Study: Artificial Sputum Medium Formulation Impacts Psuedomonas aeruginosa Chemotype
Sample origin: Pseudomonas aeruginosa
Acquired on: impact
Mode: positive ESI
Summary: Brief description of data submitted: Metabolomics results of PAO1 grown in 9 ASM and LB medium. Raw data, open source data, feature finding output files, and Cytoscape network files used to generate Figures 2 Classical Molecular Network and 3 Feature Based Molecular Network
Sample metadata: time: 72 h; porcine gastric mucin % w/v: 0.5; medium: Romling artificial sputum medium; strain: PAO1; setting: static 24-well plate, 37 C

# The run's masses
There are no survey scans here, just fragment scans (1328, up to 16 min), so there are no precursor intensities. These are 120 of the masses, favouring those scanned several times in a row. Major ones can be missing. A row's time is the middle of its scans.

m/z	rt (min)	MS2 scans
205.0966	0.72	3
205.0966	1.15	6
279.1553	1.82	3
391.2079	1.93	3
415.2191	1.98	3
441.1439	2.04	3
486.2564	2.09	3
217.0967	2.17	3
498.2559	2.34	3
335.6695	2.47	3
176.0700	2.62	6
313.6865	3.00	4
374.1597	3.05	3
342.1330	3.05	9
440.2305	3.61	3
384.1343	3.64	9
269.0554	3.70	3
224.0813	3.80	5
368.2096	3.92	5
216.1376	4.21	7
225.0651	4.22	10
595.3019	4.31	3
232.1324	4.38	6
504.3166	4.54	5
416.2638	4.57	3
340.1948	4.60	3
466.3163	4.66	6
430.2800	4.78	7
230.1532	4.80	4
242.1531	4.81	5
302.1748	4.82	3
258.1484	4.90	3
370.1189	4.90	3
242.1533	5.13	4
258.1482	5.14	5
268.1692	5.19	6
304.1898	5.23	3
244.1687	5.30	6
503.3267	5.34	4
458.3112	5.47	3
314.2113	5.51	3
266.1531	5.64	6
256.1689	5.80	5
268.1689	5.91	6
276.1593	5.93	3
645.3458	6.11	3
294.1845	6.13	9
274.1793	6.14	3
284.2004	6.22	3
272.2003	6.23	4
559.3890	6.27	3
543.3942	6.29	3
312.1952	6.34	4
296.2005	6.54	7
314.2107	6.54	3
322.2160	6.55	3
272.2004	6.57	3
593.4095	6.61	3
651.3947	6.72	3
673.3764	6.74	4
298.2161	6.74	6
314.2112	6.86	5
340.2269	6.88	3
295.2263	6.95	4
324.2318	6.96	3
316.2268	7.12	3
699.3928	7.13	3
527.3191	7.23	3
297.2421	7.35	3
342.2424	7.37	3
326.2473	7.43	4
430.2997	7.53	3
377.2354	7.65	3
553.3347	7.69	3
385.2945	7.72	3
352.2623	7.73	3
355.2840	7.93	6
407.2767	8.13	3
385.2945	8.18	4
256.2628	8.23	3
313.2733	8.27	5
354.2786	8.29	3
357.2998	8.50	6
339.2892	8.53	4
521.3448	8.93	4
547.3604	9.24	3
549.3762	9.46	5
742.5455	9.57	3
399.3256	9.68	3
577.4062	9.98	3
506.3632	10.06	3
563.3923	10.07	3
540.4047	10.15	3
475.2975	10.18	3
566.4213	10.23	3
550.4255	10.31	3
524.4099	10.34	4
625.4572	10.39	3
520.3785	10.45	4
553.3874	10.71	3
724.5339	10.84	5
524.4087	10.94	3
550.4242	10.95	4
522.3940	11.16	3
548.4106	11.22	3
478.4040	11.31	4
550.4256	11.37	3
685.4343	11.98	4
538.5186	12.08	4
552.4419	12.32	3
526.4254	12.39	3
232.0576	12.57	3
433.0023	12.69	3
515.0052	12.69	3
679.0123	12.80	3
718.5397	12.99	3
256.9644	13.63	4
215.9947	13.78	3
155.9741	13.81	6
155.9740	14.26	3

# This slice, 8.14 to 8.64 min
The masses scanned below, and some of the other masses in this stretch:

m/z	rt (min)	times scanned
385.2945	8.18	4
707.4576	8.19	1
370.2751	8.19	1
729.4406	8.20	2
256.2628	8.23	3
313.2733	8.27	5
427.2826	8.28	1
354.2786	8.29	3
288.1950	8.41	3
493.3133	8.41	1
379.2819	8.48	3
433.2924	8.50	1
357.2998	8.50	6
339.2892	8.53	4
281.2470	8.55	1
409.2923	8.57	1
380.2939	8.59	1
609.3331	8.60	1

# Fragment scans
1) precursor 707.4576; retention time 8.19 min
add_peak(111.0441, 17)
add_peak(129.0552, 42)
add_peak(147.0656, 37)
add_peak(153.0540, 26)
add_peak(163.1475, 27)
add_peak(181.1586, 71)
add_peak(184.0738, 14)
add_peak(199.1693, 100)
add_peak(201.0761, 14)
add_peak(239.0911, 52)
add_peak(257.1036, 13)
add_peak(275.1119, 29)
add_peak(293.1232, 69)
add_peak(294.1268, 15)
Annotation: [M+H]+ of C36H66O13; a weak lead is CCCCCCCCCC(CC(=O)O)OC(=O)CC(CCCCCCCCC)OC1OC(C)C(O)C(O)C1OC1OC(C)C(O)C(O)C1O or something close to it. Estimated probability 0.51. Likely class: Fatty Acyls.
Peak formulas, by exact mass: m/z 111.0441 C6H7O2+; m/z 129.0552 C6H9O3+; m/z 147.0656 C6H11O4+; m/z 153.0540 C8H9O3+; m/z 163.1475 C12H19+; m/z 181.1586 C12H21O+; m/z 199.1693 C12H23O2+; m/z 201.0761 C9H13O5+; m/z 239.0911 C12H15O5+; m/z 275.1119 C12H19O7+; m/z 293.1232 C12H21O8+
Possible structures for C36H66O13 [M+H]+ (probability): CCCCCCCCCC(CC(=O)O)OC(=O)CC(CCCCCCCCC)OC1OC(C)C(O)C(O)C1OC1OC(C)C(O)C(O)C1O 14%; other 86%

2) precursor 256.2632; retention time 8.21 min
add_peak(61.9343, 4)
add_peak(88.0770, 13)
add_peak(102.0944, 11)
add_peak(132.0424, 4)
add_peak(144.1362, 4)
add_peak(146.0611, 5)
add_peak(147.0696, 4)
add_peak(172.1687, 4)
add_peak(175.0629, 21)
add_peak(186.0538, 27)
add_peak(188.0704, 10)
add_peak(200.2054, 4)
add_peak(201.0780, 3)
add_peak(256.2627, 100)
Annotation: The ion is C16H34NO+. A better scan would help confirm this.

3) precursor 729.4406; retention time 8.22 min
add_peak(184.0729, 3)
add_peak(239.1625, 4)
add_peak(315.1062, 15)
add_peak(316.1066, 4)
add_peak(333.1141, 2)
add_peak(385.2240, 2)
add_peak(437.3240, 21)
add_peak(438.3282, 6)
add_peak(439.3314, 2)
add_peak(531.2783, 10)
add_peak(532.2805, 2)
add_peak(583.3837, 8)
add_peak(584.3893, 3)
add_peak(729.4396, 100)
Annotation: Appears at about the same time as scan 1, and together they fit one molecule, C36H66O13, as [M+H]+ there and [M+Na]+ here. So this ion is probably C36H66NaO13+.
Peak formulas, by exact mass: m/z 239.1625 C12H24NaO3+; m/z 333.1141 C12H22NaO9+; m/z 729.4396 C36H66NaO13+ (precursor)
Possible structures for C36H66O13 [M+Na]+ (probability): CCCCCCCCCC(CC(=O)O)OC(=O)CC(CCCCCCCCC)OC1OC(C)C(O)C(O)C1OC1OC(C)C(O)C(O)C1O 48%; other 52%

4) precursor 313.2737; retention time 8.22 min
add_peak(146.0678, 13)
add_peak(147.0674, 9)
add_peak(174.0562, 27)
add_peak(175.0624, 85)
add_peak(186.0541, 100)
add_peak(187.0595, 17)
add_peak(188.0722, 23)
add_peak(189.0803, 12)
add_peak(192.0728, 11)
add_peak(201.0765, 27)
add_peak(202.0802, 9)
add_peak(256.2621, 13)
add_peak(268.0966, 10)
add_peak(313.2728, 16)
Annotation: Ion formula probably C19H37O3+. A better scan would help confirm this. Some main peaks are unassigned, so the spectrum may be mixed.

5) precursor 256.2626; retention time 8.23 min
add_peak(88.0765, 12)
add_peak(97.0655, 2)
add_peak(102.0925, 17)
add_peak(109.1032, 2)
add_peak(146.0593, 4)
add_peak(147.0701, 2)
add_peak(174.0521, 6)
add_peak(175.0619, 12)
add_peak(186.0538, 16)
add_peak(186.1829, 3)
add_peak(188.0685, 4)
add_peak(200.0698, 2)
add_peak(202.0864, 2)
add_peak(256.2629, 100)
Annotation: Ion formula probably C16H34NO+.

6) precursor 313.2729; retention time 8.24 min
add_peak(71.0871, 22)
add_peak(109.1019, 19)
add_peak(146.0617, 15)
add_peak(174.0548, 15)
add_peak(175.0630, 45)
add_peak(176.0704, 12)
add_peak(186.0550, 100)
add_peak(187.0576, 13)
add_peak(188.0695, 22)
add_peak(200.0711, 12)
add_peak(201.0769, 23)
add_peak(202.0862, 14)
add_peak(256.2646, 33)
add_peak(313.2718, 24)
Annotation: Ion formula probably C19H37O3+. A better scan would help confirm this. Some main peaks are unassigned, so the spectrum may be mixed.

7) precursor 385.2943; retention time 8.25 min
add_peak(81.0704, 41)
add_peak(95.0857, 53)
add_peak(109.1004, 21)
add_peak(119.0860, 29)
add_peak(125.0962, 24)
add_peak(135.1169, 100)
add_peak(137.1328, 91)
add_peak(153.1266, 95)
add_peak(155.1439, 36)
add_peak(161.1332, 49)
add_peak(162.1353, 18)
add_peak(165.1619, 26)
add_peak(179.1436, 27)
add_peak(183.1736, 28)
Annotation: Ion formula probably C22H41O5+. Estimated probability 0.72.
Peak formulas, by exact mass: m/z 81.0704 C6H9+; m/z 95.0857 C7H11+; m/z 109.1004 C8H13+; m/z 119.0860 C9H11+; m/z 125.0962 C8H13O+; m/z 135.1169 C10H15+; m/z 137.1328 C10H17+; m/z 153.1266 C10H17O+; m/z 161.1332 C12H17+; m/z 179.1436 C12H19O+; m/z 183.1736 C12H23O+

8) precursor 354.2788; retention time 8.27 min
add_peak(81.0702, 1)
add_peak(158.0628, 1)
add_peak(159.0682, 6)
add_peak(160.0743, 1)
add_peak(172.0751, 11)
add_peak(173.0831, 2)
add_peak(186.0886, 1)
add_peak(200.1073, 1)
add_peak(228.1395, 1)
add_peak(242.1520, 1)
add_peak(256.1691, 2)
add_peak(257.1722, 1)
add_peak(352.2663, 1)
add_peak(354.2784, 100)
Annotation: Ion C24H36NO+, likely [M+H]+ of C24H35NO; structure open. Estimated probability 0.96. Likely class: Quinolines and derivatives.
Peak formulas, by exact mass: m/z 81.0702 C6H9+; m/z 159.0682 C10H9NO+•; m/z 172.0751 C11H10NO+; m/z 173.0831 C11H11NO+•; m/z 200.1073 C13H14NO+; m/z 256.1691 C17H22NO+ (loss of C7H14); m/z 354.2784 C24H36NO+ (precursor)
Possible structures for C24H35NO [M+H]+ (probability): CCCCCCCCC=CCCCCCc1cc(=O)c2ccccc2[nH]1 (in silico) 12%; other 88%

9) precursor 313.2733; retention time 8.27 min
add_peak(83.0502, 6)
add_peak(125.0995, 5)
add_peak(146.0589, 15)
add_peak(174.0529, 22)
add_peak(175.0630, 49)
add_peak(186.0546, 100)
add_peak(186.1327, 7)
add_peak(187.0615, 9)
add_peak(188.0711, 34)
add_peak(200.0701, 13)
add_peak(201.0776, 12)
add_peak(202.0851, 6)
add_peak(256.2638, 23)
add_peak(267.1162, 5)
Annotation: Ion formula probably C19H37O3+. A better scan would help confirm this. Some main peaks are unassigned, so the spectrum may be mixed.

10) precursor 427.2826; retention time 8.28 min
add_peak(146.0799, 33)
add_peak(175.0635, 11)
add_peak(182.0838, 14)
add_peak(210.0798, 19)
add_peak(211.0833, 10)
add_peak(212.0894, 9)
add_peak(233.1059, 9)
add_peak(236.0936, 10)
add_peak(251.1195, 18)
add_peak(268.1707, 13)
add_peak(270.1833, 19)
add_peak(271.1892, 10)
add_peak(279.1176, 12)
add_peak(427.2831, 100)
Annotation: Unknown.

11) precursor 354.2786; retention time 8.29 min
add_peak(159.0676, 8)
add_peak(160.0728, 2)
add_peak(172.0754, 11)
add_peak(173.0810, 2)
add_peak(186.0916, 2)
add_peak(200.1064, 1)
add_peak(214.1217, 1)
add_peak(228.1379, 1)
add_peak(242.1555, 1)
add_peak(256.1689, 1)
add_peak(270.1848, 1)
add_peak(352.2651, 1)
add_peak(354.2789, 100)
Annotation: Ion C24H36NO+, likely [M+H]+ of C24H35NO; structure open. Estimated probability 0.98. Likely class: Quinolines and derivatives.
Peak formulas, by exact mass: m/z 159.0676 C10H9NO+•; m/z 172.0754 C11H10NO+; m/z 186.0916 C12H12NO+; m/z 200.1064 C13H14NO+; m/z 214.1217 C14H16NO+; m/z 228.1379 C15H18NO+; m/z 256.1689 C17H22NO+ (loss of C7H14); m/z 270.1848 C18H24NO+ (loss of C6H12); m/z 354.2789 C24H36NO+ (precursor)
Possible structures for C24H35NO [M+H]+ (probability): CCCCCCCCC=CCCCCCc1cc(=O)c2ccccc2[nH]1 (in silico) 12%; other 88%

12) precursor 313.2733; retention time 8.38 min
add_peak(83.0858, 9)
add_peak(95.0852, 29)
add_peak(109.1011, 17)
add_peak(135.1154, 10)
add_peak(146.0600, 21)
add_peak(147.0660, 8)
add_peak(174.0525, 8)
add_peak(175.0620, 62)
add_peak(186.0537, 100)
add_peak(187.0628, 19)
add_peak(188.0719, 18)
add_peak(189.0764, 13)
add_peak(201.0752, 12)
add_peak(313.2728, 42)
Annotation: Ion formula probably C19H37O3+. A better scan would help confirm this. Some main peaks are unassigned, so the spectrum may be mixed.

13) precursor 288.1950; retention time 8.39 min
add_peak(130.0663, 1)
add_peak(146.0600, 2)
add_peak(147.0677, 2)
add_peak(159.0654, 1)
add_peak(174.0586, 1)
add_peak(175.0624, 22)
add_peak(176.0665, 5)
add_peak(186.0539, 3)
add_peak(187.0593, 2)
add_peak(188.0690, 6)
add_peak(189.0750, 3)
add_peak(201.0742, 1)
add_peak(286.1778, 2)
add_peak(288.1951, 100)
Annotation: The ion is C18H26NO2+. A better scan would help confirm this. Estimated probability 0.97.
Peak formulas, by exact mass: m/z 146.0600 C9H8NO+; m/z 147.0677 C9H9NO+•; m/z 175.0624 C10H9NO2+•; m/z 288.1951 C18H26NO2+ (precursor)

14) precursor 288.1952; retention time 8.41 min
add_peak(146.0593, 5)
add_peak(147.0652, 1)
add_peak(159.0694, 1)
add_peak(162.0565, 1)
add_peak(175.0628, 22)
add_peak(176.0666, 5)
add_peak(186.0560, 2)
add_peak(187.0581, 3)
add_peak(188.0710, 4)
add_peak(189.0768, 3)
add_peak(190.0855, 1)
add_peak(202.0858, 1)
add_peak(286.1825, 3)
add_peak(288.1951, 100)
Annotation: The ion is C18H26NO2+. Estimated probability 0.98. Likely class: Quinolines and derivatives. A better scan would help confirm this.
Peak formulas, by exact mass: m/z 146.0593 C9H8NO+; m/z 175.0628 C10H9NO2+•; m/z 188.0710 C11H10NO2+; m/z 202.0858 C12H12NO2+ (loss of C6H14); m/z 288.1951 C18H26NO2+ (precursor)

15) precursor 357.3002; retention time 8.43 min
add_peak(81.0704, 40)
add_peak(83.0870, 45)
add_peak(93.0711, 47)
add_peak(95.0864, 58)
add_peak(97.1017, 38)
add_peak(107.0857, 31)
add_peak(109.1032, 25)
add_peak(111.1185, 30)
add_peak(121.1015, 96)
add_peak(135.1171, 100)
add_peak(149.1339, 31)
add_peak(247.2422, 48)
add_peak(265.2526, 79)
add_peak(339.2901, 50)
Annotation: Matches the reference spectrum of MG 18:1: C21H40O4, ion [M+H]+.
Peak formulas, by exact mass: m/z 81.0704 C6H9+; m/z 97.1017 C7H13+; m/z 107.0857 C8H11+; m/z 121.1015 C9H13+; m/z 135.1171 C10H15+; m/z 247.2422 C18H31+; m/z 265.2526 C18H33O+ (loss of C3H8O3); m/z 339.2901 C21H39O3+ (loss of H2O)

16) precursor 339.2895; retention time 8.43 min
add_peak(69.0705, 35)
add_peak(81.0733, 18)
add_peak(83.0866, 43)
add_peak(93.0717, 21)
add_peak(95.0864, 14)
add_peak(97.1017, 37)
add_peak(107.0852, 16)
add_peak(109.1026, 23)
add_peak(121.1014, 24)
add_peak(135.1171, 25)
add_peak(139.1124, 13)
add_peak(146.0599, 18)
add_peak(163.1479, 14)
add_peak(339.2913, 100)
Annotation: Appears at about the same time as scan 15, and together they fit one molecule, C21H40O4, as [M+H]+ there and [M+H-H2O]+ here. From this scan alone: By mass alone: 163.1479 C12H19+, 139.1124 C9H15O+, 135.1171 C10H15+, 121.1014 C9H13+, 107.0852 C8H11+, 97.1017 C7H13+, 69.0705 C5H9+.

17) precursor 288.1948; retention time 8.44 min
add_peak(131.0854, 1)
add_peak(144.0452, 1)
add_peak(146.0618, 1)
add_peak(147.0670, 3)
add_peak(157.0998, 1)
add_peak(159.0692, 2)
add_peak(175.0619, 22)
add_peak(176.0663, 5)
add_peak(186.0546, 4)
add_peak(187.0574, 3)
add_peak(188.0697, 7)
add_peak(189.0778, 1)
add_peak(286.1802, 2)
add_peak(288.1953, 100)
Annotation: The ion is C18H26NO2+. Estimated probability 1.00. Likely class: Quinolines and derivatives.
Peak formulas, by exact mass: m/z 131.0854 C10H11+; m/z 144.0452 C9H6NO+; m/z 147.0670 C9H9NO+•; m/z 175.0619 C10H9NO2+•; m/z 188.0697 C11H10NO2+; m/z 288.1953 C18H26NO2+ (precursor)

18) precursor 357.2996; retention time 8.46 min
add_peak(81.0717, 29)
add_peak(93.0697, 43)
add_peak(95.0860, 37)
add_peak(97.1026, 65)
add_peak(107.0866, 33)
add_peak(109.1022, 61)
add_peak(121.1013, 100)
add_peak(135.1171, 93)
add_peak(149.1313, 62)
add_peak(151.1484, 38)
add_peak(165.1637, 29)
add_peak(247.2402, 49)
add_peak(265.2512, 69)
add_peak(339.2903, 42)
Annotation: MG 18:1, C21H40O4, [M+H]+ (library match). The chain is known only by its carbons and double bonds. Compound class: monoacylglycerol.
Peak formulas, by exact mass: m/z 93.0697 C7H9+; m/z 95.0860 C7H11+; m/z 121.1013 C9H13+; m/z 135.1171 C10H15+; m/z 149.1313 C11H17+; m/z 151.1484 C11H19+; m/z 165.1637 C12H21+; m/z 265.2512 C18H33O+ (loss of C3H8O3); m/z 339.2903 C21H39O3+ (loss of H2O)

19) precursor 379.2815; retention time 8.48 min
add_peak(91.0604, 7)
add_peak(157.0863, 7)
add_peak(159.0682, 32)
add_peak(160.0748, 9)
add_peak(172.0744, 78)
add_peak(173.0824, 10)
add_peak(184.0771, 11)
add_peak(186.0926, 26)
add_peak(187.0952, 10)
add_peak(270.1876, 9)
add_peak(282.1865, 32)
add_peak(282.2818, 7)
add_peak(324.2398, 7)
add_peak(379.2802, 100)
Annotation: Appears at about the same time as scan 15, and together they fit one molecule, C21H40O4, as [M+H]+ there and [M+Na]+ here. So this ion is probably C21H40NaO4+.

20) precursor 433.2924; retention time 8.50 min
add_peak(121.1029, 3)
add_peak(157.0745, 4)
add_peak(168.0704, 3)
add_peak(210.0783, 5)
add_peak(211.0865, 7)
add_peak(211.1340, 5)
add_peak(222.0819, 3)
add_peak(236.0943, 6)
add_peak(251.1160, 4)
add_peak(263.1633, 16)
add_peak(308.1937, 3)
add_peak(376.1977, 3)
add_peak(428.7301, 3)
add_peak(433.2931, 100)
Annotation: Unassigned.

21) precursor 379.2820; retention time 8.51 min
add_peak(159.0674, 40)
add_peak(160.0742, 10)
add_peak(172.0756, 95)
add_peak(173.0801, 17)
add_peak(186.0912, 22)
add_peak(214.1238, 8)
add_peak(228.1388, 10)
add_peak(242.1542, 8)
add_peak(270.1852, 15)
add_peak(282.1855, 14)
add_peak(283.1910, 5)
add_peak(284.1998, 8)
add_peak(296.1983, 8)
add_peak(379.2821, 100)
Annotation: Elutes with scan 15, and together they fit one molecule, C21H40O4, as [M+H]+ there and [M+Na]+ here. So this ion is probably C21H40NaO4+.

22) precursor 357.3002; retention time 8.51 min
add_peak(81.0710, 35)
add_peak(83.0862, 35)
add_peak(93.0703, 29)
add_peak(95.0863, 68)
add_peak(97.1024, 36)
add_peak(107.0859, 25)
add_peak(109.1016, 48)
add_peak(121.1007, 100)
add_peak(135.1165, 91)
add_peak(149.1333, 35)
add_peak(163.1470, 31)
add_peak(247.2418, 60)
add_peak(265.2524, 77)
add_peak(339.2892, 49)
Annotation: C21H40O4, seen as [M+H]+: MG 18:1. Belongs to monoacylglycerol.
Peak formulas, by exact mass: m/z 83.0862 C6H11+; m/z 93.0703 C7H9+; m/z 95.0863 C7H11+; m/z 107.0859 C8H11+; m/z 109.1016 C8H13+; m/z 121.1007 C9H13+; m/z 135.1165 C10H15+; m/z 149.1333 C11H17+; m/z 163.1470 C12H19+; m/z 247.2418 C18H31+; m/z 265.2524 C18H33O+ (loss of C3H8O3); m/z 339.2892 C21H39O3+ (loss of H2O)

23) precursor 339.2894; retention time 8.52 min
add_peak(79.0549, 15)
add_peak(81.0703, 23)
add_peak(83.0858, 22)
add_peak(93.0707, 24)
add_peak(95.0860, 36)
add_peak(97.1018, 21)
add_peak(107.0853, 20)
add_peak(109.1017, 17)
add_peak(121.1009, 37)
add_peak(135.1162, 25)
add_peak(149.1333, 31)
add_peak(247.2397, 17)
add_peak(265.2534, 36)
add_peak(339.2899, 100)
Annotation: Comes out with scan 15, and the two masses fit one molecule, C21H40O4, as [M+H]+ there and [M+H-H2O]+ here. That would make the ion C21H39O3+.
Peak formulas, by exact mass: m/z 79.0549 C6H7+; m/z 81.0703 C6H9+; m/z 83.0858 C6H11+; m/z 93.0707 C7H9+; m/z 95.0860 C7H11+; m/z 97.1018 C7H13+; m/z 107.0853 C8H11+; m/z 109.1017 C8H13+; m/z 121.1009 C9H13+; m/z 135.1162 C10H15+; m/z 265.2534 C18H33O+ (loss of C3H6O2); m/z 339.2899 C21H39O3+ (precursor)

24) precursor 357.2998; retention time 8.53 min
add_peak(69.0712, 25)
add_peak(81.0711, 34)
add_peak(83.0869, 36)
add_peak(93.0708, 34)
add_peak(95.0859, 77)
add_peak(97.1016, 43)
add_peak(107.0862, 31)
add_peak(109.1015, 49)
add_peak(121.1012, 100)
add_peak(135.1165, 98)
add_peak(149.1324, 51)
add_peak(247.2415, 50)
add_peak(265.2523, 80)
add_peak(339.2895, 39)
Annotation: C21H40O4, seen as [M+H]+: MG 18:1.
Peak formulas, by exact mass: m/z 95.0859 C7H11+; m/z 97.1016 C7H13+; m/z 107.0862 C8H11+; m/z 109.1015 C8H13+; m/z 121.1012 C9H13+; m/z 135.1165 C10H15+; m/z 149.1324 C11H17+; m/z 247.2415 C18H31+; m/z 265.2523 C18H33O+ (loss of C3H8O3); m/z 339.2895 C21H39O3+ (loss of H2O)

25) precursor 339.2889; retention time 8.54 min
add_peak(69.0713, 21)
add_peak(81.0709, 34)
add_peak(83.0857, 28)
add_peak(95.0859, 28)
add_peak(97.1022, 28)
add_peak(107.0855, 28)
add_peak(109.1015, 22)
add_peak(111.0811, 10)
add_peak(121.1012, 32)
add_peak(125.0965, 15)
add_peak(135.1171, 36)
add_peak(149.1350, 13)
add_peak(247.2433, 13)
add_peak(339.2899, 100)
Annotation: Elutes with scan 15, and the two masses fit one molecule, C21H40O4, as [M+H]+ there and [M+H-H2O]+ here. That would make the ion C21H39O3+.
Peak formulas, by exact mass: m/z 83.0857 C6H11+; m/z 95.0859 C7H11+; m/z 107.0855 C8H11+; m/z 109.1015 C8H13+; m/z 111.0811 C7H11O+; m/z 121.1012 C9H13+; m/z 125.0965 C8H13O+; m/z 135.1171 C10H15+; m/z 339.2899 C21H39O3+ (precursor)

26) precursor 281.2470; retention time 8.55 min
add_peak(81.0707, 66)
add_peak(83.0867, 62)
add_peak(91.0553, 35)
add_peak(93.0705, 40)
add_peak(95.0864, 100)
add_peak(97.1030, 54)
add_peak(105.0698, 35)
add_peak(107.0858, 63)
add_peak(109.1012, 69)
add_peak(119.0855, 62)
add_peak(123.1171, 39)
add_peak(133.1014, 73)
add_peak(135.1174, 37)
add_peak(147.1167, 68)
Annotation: The ion is C18H33O2+. Estimated probability 1.00. Likely class: Fatty Acyls.
Peak formulas, by exact mass: m/z 81.0707 C6H9+; m/z 93.0705 C7H9+; m/z 95.0864 C7H11+; m/z 105.0698 C8H9+; m/z 107.0858 C8H11+; m/z 109.1012 C8H13+; m/z 119.0855 C9H11+; m/z 123.1171 C9H15+; m/z 133.1014 C10H13+; m/z 135.1174 C10H15+; m/z 147.1167 C11H15+

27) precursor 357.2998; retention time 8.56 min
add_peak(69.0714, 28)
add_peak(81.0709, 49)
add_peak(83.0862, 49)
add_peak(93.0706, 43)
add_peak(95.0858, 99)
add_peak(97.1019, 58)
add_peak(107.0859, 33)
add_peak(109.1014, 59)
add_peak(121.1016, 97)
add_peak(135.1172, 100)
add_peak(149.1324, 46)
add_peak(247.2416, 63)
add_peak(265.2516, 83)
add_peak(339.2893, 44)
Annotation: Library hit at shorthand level: MG 18:1 | C21H40O4 | [M+H]+. Belongs to monoacylglycerol.
Peak formulas, by exact mass: m/z 83.0862 C6H11+; m/z 93.0706 C7H9+; m/z 95.0858 C7H11+; m/z 97.1019 C7H13+; m/z 107.0859 C8H11+; m/z 109.1014 C8H13+; m/z 121.1016 C9H13+; m/z 135.1172 C10H15+; m/z 149.1324 C11H17+; m/z 247.2416 C18H31+; m/z 265.2516 C18H33O+ (loss of C3H8O3); m/z 339.2893 C21H39O3+ (loss of H2O)

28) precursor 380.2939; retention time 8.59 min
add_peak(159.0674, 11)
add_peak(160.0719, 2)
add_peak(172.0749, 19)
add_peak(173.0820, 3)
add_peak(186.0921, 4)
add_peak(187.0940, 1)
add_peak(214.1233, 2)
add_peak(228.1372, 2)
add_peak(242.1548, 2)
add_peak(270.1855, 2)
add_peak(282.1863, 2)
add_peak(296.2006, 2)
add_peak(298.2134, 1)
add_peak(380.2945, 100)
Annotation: Ion formula probably C26H38NO+. Estimated probability 0.61.
Peak formulas, by exact mass: m/z 159.0674 C10H9NO+•; m/z 172.0749 C11H10NO+; m/z 186.0921 C12H12NO+; m/z 214.1233 C14H16NO+; m/z 228.1372 C15H18NO+; m/z 242.1548 C16H20NO+; m/z 270.1855 C18H24NO+; m/z 282.1863 C19H24NO+ (loss of C7H14); m/z 296.2006 C20H26NO+ (loss of C6H12); m/z 380.2945 C26H38NO+ (precursor)
Possible structures for C26H37NO [M+H]+ (probability): CCCCCC=CCC=CCCCCCCCc1cc(=O)c2ccccc2[nH]1 (in silico) 19%; other 81%

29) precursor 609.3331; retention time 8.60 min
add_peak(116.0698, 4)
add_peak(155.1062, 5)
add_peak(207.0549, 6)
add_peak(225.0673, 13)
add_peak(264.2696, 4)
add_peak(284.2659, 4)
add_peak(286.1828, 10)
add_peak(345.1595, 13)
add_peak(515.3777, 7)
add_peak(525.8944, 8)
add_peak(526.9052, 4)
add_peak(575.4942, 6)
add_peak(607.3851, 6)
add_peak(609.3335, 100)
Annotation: By mass alone: 116.0698 C5H10NO2+.

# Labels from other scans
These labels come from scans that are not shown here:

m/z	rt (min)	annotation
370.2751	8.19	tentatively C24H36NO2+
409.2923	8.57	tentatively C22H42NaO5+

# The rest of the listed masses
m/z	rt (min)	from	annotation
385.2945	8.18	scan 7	tentatively C22H41O5+
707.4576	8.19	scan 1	tentatively CCCCCCCCCC(CC(=O)O)OC(=O)CC(CCCCCCCCC)OC1OC(C)C(O)C(O)C1OC1OC(C)C(O)C(O)C1O or an isomer, C36H66O13 [M+H]+
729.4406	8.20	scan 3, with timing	probably [M+Na]+ of the molecule that gives 707.4576 (C36H66O13)
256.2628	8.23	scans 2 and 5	probably C16H34NO+
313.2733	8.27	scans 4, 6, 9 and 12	tentatively C19H37O3+ (the spectrum may be mixed)
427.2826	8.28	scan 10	unassigned
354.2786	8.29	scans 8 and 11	probably C24H35NO [M+H]+
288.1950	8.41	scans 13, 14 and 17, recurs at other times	probably C18H26NO2+ (perhaps background, or a peak's tail)
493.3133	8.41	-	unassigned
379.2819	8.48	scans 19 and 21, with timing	probably [M+Na]+ of the molecule that gives 357.2998 (putatively MG 18:1)
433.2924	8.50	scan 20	unassigned
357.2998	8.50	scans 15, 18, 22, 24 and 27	putatively MG 18:1, C21H40O4 [M+H]+
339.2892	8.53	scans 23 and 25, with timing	probably [M+H-H2O]+ of the molecule that gives 357.2998 (putatively MG 18:1)
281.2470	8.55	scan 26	C18H33O2+
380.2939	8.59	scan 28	tentatively C26H38NO+
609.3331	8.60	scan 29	unassigned

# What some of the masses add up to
- At 8.19 min, 2 masses probably come from one molecule, tentatively CCCCCCCCCC(CC(=O)O)OC(=O)CC(CCCCCCCCC)OC1OC(C)C(O)C(O)C1OC1OC(C)C(O)C(O)C1O or an isomer (C36H66O13): 707.4576 [M+H]+ and 729.4406 [M+Na]+.
- At 8.50 min, 3 masses probably come from one molecule, putatively MG 18:1 (C21H40O4): 357.2998 [M+H]+, 379.2819 [M+Na]+ and 339.2892 [M+H-H2O]+.